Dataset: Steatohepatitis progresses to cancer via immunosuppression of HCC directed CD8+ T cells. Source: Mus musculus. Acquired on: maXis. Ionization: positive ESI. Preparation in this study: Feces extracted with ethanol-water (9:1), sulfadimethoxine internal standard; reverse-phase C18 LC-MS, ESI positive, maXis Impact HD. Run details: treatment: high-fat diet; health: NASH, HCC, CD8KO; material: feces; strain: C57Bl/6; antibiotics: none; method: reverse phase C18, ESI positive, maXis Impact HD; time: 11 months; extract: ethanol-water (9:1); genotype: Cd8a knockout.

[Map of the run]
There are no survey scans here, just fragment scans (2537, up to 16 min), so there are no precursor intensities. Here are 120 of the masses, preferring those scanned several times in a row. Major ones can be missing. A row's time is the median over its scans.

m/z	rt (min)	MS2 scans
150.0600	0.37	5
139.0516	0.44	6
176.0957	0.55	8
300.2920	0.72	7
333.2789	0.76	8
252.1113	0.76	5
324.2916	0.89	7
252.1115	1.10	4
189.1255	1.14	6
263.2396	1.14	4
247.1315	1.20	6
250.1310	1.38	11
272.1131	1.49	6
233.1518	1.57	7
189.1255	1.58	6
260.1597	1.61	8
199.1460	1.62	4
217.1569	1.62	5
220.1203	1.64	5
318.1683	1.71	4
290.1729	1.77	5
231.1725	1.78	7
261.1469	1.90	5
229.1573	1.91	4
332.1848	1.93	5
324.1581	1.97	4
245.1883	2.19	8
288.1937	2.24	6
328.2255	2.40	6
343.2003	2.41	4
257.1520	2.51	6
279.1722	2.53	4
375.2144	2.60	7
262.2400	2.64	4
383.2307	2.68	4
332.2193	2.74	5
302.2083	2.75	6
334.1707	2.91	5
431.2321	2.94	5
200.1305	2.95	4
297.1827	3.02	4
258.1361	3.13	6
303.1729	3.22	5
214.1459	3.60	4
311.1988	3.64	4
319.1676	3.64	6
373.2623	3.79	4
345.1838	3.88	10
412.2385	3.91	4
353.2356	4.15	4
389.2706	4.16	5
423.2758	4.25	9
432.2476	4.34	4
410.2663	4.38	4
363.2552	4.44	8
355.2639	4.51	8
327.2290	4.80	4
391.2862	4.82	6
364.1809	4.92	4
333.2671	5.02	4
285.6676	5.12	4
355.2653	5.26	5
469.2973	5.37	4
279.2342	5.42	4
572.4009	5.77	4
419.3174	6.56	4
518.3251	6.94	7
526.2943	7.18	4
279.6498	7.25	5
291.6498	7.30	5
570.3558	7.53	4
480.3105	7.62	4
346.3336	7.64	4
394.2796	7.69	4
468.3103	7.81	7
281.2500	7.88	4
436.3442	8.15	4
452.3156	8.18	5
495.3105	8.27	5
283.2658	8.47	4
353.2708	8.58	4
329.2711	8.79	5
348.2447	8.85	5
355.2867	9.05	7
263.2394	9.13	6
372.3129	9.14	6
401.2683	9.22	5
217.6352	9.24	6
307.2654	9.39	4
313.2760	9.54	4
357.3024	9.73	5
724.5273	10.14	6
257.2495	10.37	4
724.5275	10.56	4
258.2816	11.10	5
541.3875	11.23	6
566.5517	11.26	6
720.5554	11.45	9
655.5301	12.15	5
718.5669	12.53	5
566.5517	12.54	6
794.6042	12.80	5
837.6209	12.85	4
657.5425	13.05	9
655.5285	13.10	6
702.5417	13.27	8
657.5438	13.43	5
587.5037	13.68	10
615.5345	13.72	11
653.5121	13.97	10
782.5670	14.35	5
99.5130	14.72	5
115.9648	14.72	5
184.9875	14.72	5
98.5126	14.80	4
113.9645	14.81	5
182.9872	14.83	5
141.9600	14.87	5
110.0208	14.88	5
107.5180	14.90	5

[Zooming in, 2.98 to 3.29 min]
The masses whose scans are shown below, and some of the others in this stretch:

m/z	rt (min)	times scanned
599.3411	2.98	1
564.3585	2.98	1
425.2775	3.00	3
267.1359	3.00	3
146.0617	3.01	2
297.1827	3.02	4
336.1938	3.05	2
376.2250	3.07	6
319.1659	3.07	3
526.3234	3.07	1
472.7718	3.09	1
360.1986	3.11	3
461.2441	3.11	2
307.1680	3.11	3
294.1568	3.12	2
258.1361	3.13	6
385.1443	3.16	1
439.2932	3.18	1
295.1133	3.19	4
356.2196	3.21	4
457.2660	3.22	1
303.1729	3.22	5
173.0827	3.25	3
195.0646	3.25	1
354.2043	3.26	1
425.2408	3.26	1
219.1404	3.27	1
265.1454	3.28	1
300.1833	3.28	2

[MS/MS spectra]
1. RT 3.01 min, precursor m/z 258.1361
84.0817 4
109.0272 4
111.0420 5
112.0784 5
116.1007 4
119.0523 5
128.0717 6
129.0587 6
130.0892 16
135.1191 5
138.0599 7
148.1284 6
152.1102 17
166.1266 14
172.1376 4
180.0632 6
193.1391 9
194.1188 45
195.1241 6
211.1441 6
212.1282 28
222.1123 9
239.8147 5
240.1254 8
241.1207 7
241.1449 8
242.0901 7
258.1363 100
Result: Best ion formula, uncertain: C12H20NO5+. A better scan would help confirm this.

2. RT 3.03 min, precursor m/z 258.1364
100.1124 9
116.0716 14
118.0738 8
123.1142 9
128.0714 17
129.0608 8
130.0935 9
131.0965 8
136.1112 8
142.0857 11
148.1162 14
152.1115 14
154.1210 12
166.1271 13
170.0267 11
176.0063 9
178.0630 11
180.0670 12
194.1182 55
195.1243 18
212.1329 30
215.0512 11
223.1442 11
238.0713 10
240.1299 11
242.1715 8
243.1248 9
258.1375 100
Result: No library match. No formula scored well. Low-mass fragments fit 116.0716 C5H10NO2+, 100.1124 C6H14N+.

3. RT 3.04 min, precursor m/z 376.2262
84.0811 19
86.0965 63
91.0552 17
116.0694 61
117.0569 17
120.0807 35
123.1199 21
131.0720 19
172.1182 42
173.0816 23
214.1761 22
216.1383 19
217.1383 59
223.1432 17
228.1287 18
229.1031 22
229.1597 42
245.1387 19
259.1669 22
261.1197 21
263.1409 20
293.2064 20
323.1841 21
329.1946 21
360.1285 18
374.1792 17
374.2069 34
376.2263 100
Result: C20H30N3O4+; most likely C20H29N3O4 as [M+H]+. No structure assigned. A better scan would help confirm this. (p = 0.71).
Fragment ions: 84.0811 C5H10N+; 86.0965 C5H12N+; 91.0552 C7H7+; 120.0807 C8H10N+; 131.0720 C6H11O3+; 173.0816 C8H13O4+; 216.1383 C14H18NO+ (loss of C6H12N2O3); 223.1432 C12H19N2O2+ (loss of C8H11NO2); 229.1031 C18H13+; 229.1597 C16H21O+ (loss of C4H9N3O3); 259.1669 C12H23N2O4+ (loss of C8H7N); 263.1409 C14H19N2O3+ (loss of C6H11NO); 376.2263 C20H30N3O4+ precursor
Ranked candidates for C20H29N3O4 [M+H]+: 10% Ile-Phe-Pro, CCC(C)C(N)C(=O)NC(Cc1ccccc1)C(=O)N1CCCC1C(=O)O; 10% Leu-Phe-Pro, CC(C)CC(N)C(=O)NC(Cc1ccccc1)C(=O)N1CCCC1C(=O)O; 7% Phe-Leu-Pro, CC(C)CC(NC(=O)C(N)Cc1ccccc1)C(=O)N1CCCC1C(=O)O; 6% Phe-Ile-Pro, CCC(C)C(NC(=O)C(N)Cc1ccccc1)C(=O)N1CCCC1C(=O)O; 5% Phe-Pro-Ile, CCC(C)C(NC(=O)C1CCCN1C(=O)C(N)Cc1ccccc1)C(=O)O; 62% something else

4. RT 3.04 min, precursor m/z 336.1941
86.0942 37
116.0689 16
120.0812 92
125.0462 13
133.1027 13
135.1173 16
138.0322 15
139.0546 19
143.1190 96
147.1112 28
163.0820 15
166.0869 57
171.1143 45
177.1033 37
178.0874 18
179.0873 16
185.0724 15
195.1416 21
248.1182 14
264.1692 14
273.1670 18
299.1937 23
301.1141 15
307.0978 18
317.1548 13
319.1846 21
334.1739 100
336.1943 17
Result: Composition C17H26N3O4+; not identified further. A better scan would help confirm this. (p = 0.94).
Fragment ions: 120.0812 C8H10N+; 133.1027 C10H13+; 135.1173 C10H15+; 139.0546 C11H7+; 143.1190 C7H15N2O+ (loss of C10H11NO3); 166.0869 C9H12NO2+ (loss of C8H14N2O2); 171.1143 C8H15N2O2+ (loss of C9H11NO2); 177.1033 C10H13N2O+ (loss of C7H13NO3); 178.0874 C10H12NO2+ (loss of C7H14N2O2); 179.0873 C14H11+; 248.1182 C16H14N3+; 336.1943 C17H26N3O4+ precursor

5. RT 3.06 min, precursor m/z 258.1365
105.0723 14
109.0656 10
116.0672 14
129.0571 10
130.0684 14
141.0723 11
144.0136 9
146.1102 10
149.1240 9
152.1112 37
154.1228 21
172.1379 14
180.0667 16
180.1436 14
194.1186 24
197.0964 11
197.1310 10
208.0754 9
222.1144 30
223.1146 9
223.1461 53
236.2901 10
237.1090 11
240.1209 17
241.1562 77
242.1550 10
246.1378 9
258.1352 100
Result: Best ion formula, uncertain: C12H20NO5+. A better scan would help confirm this. Much of the strong signal is not assigned to this ion.

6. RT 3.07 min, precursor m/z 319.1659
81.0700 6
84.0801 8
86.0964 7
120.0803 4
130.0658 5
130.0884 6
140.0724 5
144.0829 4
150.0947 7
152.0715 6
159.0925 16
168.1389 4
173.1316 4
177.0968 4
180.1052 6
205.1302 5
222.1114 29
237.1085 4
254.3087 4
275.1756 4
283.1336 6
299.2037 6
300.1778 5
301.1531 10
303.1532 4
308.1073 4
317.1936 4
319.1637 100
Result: Best ion formula, uncertain: C17H23N2O4+. A better scan would help confirm this. (p = 0.81).
Fragment ions: 81.0700 C6H9+; 84.0801 C5H10N+; 86.0964 C5H12N+; 120.0803 C8H10N+ (loss of C9H13NO4); 130.0658 C9H8N+ (loss of C8H15NO4); 140.0724 C7H10NO2+ (loss of C10H13NO2); 144.0829 C10H10N+ (loss of C7H13NO4); 152.0715 C8H10NO2+ (loss of C9H13NO2); 159.0925 C10H11N2+ (loss of C7H12O4); 168.1389 C10H18NO+ (loss of C7H5NO3); 222.1114 C12H16NO3+ (loss of C5H7NO); 275.1756 C16H23N2O2+ (loss of CO2); 319.1637 C17H23N2O4+ precursor

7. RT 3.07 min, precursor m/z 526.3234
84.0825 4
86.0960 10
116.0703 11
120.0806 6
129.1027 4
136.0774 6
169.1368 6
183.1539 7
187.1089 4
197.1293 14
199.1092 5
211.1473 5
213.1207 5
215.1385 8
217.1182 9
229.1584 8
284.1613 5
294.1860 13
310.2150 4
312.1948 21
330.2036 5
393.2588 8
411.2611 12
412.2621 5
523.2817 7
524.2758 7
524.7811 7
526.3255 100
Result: C25H44N5O7+; most likely C25H43N5O7 as [M+H]+. No structure assigned. (p = 0.90). Likely class: Polypeptides. A better scan would help confirm this.
Fragment ions: 84.0825 C5H10N+; 86.0960 C5H12N+; 116.0703 C5H10NO2+; 120.0806 C8H10N+; 129.1027 C6H13N2O+; 136.0774 C8H10NO+; 187.1089 C8H15N2O3+; 197.1293 C10H17N2O2+; 199.1092 C9H15N2O3+; 211.1473 C16H19+; 213.1207 C5H17N4O5+; 217.1182 C9H17N2O4+; 284.1613 C13H22N3O4+; 310.2150 C16H28N3O3+; 312.1948 C15H26N3O4+; 330.2036 C15H28N3O5+ (loss of C10H16N2O2); 393.2588 C18H37N2O7+ (loss of C7H7N3); 411.2611 C20H35N4O5+ (loss of C5H9NO2); 526.3255 C25H44N5O7+ precursor

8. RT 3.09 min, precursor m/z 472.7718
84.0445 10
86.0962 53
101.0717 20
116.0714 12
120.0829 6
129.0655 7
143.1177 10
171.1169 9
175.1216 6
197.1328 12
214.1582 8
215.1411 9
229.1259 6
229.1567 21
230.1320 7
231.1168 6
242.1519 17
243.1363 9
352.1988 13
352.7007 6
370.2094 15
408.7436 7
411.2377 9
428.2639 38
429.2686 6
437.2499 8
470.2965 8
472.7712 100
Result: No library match. No formula scored well. Low-mass fragments fit 116.0714 C5H10NO2+, 101.0717 C4H9N2O+, 86.0962 C5H12N+. Possible markers: 86.0962 (leucine or isoleucine immonium).

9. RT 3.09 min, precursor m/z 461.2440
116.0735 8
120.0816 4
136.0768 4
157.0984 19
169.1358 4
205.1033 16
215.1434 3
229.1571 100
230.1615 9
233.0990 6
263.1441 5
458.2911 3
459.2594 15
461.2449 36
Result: C20H37N4O6S+; most likely C20H36N4O6S as [M+H]+. No structure assigned. (p = 0.92). Likely class: Carboxylic acids and derivatives.
Fragment ions: 120.0816 C8H10N+; 157.0984 C7H13N2O2+; 229.1571 C11H21N2O3+; 461.2449 C20H37N4O6S+ precursor
Ranked candidates for C20H36N4O6S [M+H]+: 13% CCC(C)C(NC(=O)C1CCCN1C(=O)C(CCSC)NC(=O)C(N)C(C)O)C(=O)O (in silico); 6% CSCCC(NC(=O)C(N)C(C)O)C(=O)N1CCCC1C(=O)NC(CC(C)C)C(=O)O (in silico); 81% something else

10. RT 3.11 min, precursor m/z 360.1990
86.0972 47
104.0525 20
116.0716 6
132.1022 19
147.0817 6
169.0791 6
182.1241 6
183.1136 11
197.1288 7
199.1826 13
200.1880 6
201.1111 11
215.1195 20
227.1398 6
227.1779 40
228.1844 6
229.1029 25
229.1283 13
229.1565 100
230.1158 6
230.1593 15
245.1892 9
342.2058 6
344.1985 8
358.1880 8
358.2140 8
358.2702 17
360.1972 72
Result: C16H30N3O4S+; most likely C16H29N3O4S as [M+H]+. No structure assigned. (p = 0.78).
Fragment ions: 86.0972 C5H12N+; 104.0525 C4H10NS+; 116.0716 C5H10NO2+; 132.1022 C6H14NO2+; 147.0817 C10H11O+; 169.0791 C8H13N2S+ (loss of C8H17NO4); 183.1136 C9H15N2O2+ (loss of C7H15NO2S); 197.1288 C10H17N2O2+ (loss of C6H13NO2S); 199.1826 C11H23N2O+ (loss of C5H7NO3S); 215.1195 C13H15N2O+; 227.1398 C11H19N2O3+ (loss of C5H11NOS); 227.1779 C12H23N2O2+ (loss of C4H7NO2S); 229.1029 C10H17N2O2S+ (loss of C6H13NO2); 229.1283 C12H21O2S+ (loss of C4H9N3O2); 229.1565 C11H21N2O3+ (loss of C5H9NOS); 230.1158 C9H16N3O4+ (loss of C7H14S); 360.1972 C16H30N3O4S+ precursor
Ranked candidates for C16H29N3O4S [M+H]+: 15% Met-Pro-Ile, CCC(C)C(NC(=O)C1CCCN1C(=O)C(N)CCSC)C(=O)O; 5% Met-Pro-Leu, CSCCC(N)C(=O)N1CCCC1C(=O)NC(CC(C)C)C(=O)O; 80% something else

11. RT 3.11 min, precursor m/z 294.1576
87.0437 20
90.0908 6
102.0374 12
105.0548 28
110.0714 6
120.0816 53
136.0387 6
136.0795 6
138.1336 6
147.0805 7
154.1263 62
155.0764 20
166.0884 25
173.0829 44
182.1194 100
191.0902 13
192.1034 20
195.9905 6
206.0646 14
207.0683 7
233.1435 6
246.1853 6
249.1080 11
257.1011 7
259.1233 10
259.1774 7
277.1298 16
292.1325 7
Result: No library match. No formula scored well. Losses from the precursor: NH3 to 277.1298. Low-mass fragments fit 120.0816 C8H10N+, 105.0548 C4H9O3+, 90.0908 C4H12NO+, 87.0437 C4H7O2+. Possible markers: 120.0816 (phenylalanine immonium).

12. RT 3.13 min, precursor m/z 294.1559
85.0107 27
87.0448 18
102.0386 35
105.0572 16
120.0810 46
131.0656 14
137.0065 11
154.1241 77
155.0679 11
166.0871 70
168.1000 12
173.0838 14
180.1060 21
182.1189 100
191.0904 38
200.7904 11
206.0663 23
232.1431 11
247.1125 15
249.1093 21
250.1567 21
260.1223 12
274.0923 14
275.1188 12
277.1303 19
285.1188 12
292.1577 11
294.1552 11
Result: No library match. Candidate ion formulas, none certain: C12H24NO7+ 0.58. If C12H24NO7+: fragment formulas: 277.1303 C12H21O7+, 206.0663 C7H12NO6+, 182.1189 C10H16NO2+, 166.0871 C9H12NO2+, 154.1241 C9H16NO+, 87.0448 C4H7O2+. Losses from the precursor: NH3 to 277.1303.

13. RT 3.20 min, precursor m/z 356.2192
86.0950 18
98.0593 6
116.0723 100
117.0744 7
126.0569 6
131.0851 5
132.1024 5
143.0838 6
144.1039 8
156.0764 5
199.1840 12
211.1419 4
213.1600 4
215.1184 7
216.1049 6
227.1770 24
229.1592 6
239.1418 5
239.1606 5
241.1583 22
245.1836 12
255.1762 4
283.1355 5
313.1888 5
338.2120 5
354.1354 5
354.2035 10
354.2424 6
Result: C17H30N3O5+; most likely C17H29N3O5 as [M+H]+. No structure assigned. (p = 0.94). Likely class: Carboxylic acids and derivatives.
Fragment ions: 98.0593 C5H8NO+; 116.0723 C5H10NO2+; 126.0569 C6H8NO2+; 131.0851 C10H11+; 132.1024 C6H14NO2+; 144.1039 C7H14NO2+; 156.0764 C6H10N3O2+; 213.1600 C11H21N2O2+ (loss of C6H9NO3); 227.1770 C12H23N2O2+ (loss of C5H7NO3); 229.1592 C16H21O+; 239.1418 C12H19N2O3+ (loss of C5H11NO2); 239.1606 C9H23N2O5+ (loss of C8H7N); 338.2120 C17H28N3O4+ (loss of H2O)

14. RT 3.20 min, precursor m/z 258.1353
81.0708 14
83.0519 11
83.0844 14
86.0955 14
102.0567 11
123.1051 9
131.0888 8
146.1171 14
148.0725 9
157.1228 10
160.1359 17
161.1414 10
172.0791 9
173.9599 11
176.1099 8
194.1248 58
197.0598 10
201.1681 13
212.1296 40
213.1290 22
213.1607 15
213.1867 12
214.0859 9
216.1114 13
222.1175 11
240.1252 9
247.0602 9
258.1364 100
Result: Best ion formula, uncertain: C12H20NO5+. A better scan would help confirm this.

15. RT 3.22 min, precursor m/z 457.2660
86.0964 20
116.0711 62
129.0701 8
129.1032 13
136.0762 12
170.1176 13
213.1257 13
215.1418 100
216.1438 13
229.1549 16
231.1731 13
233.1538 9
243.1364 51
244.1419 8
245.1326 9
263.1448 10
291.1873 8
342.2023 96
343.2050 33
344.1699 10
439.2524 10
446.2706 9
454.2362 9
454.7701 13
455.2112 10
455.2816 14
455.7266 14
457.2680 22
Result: C21H37N4O7+; most likely C21H36N4O7 as [M+H]+. No structure assigned. (p = 0.93). Likely class: Carboxylic acids and derivatives.
Fragment ions: 86.0964 C5H12N+; 116.0711 C5H10NO2+; 129.0701 C10H9+; 129.1032 C6H13N2O+; 136.0762 C8H10NO+; 170.1176 C9H16NO2+; 213.1257 C10H17N2O3+; 229.1549 C11H21N2O3+; 231.1731 C11H23N2O3+; 233.1538 C15H21O2+; 243.1364 C11H19N2O4+; 245.1326 C19H17+; 263.1448 C19H19O+; 291.1873 C20H23N2+; 342.2023 C16H28N3O5+ (loss of C5H9NO2); 344.1699 C16H26NO7+ (loss of C5H11N3); 457.2680 C21H37N4O7+ precursor
Ranked candidates for C21H36N4O7 [M+H]+: 7% CC(C)CC(NC(=O)C(N)CCC(=O)O)C(=O)NC(C(=O)N1CCCC1C(=O)O)C(C)C (in silico); 6% CCC(C)C(NC(=O)C(N)CCC(=O)O)C(=O)NC(C(=O)N1CCCC1C(=O)O)C(C)C (in silico); 87% something else

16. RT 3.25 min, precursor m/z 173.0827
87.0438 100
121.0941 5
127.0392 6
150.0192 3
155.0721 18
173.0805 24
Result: The ion at 87.0438 would be the monomer if this is a proton-bound dimer. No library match. Candidate ion formulas, none certain: C8H13O4+ 0.74. Top candidate: [M+H]+ of C8H12O4. If C8H13O4+: assigned product ions: 155.0721 C8H11O3+, 127.0392 C6H7O3+, 87.0438 C4H7O2+. Losses from the precursor: H2O to 155.0721.

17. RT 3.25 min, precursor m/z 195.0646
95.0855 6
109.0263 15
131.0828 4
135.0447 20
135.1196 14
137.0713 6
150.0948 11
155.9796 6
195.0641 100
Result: Best ion formula, uncertain: C8H12NaO4+. A better scan would help confirm this. (p = 0.75).
Fragment ions: 109.0263 C4H6NaO2+ (loss of C4H6O2); 135.0447 C8H7O2+; 195.0641 C8H12NaO4+ precursor

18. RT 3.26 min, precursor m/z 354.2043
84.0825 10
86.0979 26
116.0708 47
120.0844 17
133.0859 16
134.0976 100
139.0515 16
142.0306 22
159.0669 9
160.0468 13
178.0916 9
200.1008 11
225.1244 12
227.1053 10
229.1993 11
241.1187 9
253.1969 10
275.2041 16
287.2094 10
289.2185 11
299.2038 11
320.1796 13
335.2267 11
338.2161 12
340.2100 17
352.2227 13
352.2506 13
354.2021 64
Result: Best ion formula, uncertain: C17H28N3O5+. Another ion of the same compound would help confirm this. (p = 0.66).
Fragment ions: 84.0825 C5H10N+; 86.0979 C5H12N+; 116.0708 C5H10NO2+; 134.0976 C9H12N+; 139.0515 C6H7N2O2+; 159.0669 C7H11O4+ (loss of C10H17N3O); 225.1244 C11H17N2O3+ (loss of C6H11NO2); 227.1053 C10H15N2O4+ (loss of C7H13NO); 241.1187 C11H17N2O4+ (loss of C6H11NO); 354.2021 C17H28N3O5+ precursor

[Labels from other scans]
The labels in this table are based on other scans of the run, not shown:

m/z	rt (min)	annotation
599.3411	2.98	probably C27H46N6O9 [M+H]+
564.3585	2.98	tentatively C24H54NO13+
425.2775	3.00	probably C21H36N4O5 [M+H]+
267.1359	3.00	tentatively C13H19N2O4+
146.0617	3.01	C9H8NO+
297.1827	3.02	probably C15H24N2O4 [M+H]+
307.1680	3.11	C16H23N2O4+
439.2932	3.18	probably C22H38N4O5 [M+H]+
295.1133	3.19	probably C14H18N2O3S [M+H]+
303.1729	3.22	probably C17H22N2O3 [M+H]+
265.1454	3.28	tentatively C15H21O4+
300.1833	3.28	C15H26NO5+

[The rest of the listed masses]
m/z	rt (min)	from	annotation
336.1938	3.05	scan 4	probably C17H26N3O4+
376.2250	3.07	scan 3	probably C20H29N3O4 [M+H]+
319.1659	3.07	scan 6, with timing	tentatively C17H23N2O4+, though it may just be [M+Na]+ of the molecule that gives 297.1827 (C15H24N2O4)
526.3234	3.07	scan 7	probably C25H43N5O7 [M+H]+
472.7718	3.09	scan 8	unknown
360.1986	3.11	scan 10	probably C16H29N3O4S [M+H]+
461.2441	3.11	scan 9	probably C20H36N4O6S [M+H]+
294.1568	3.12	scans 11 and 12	unknown
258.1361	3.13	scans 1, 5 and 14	tentatively C12H20NO5+
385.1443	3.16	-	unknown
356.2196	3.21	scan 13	probably C17H29N3O5 [M+H]+
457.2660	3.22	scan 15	probably C21H36N4O7 [M+H]+
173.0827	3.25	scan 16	unknown
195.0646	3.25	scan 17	tentatively C8H12NaO4+
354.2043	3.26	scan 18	tentatively C17H28N3O5+
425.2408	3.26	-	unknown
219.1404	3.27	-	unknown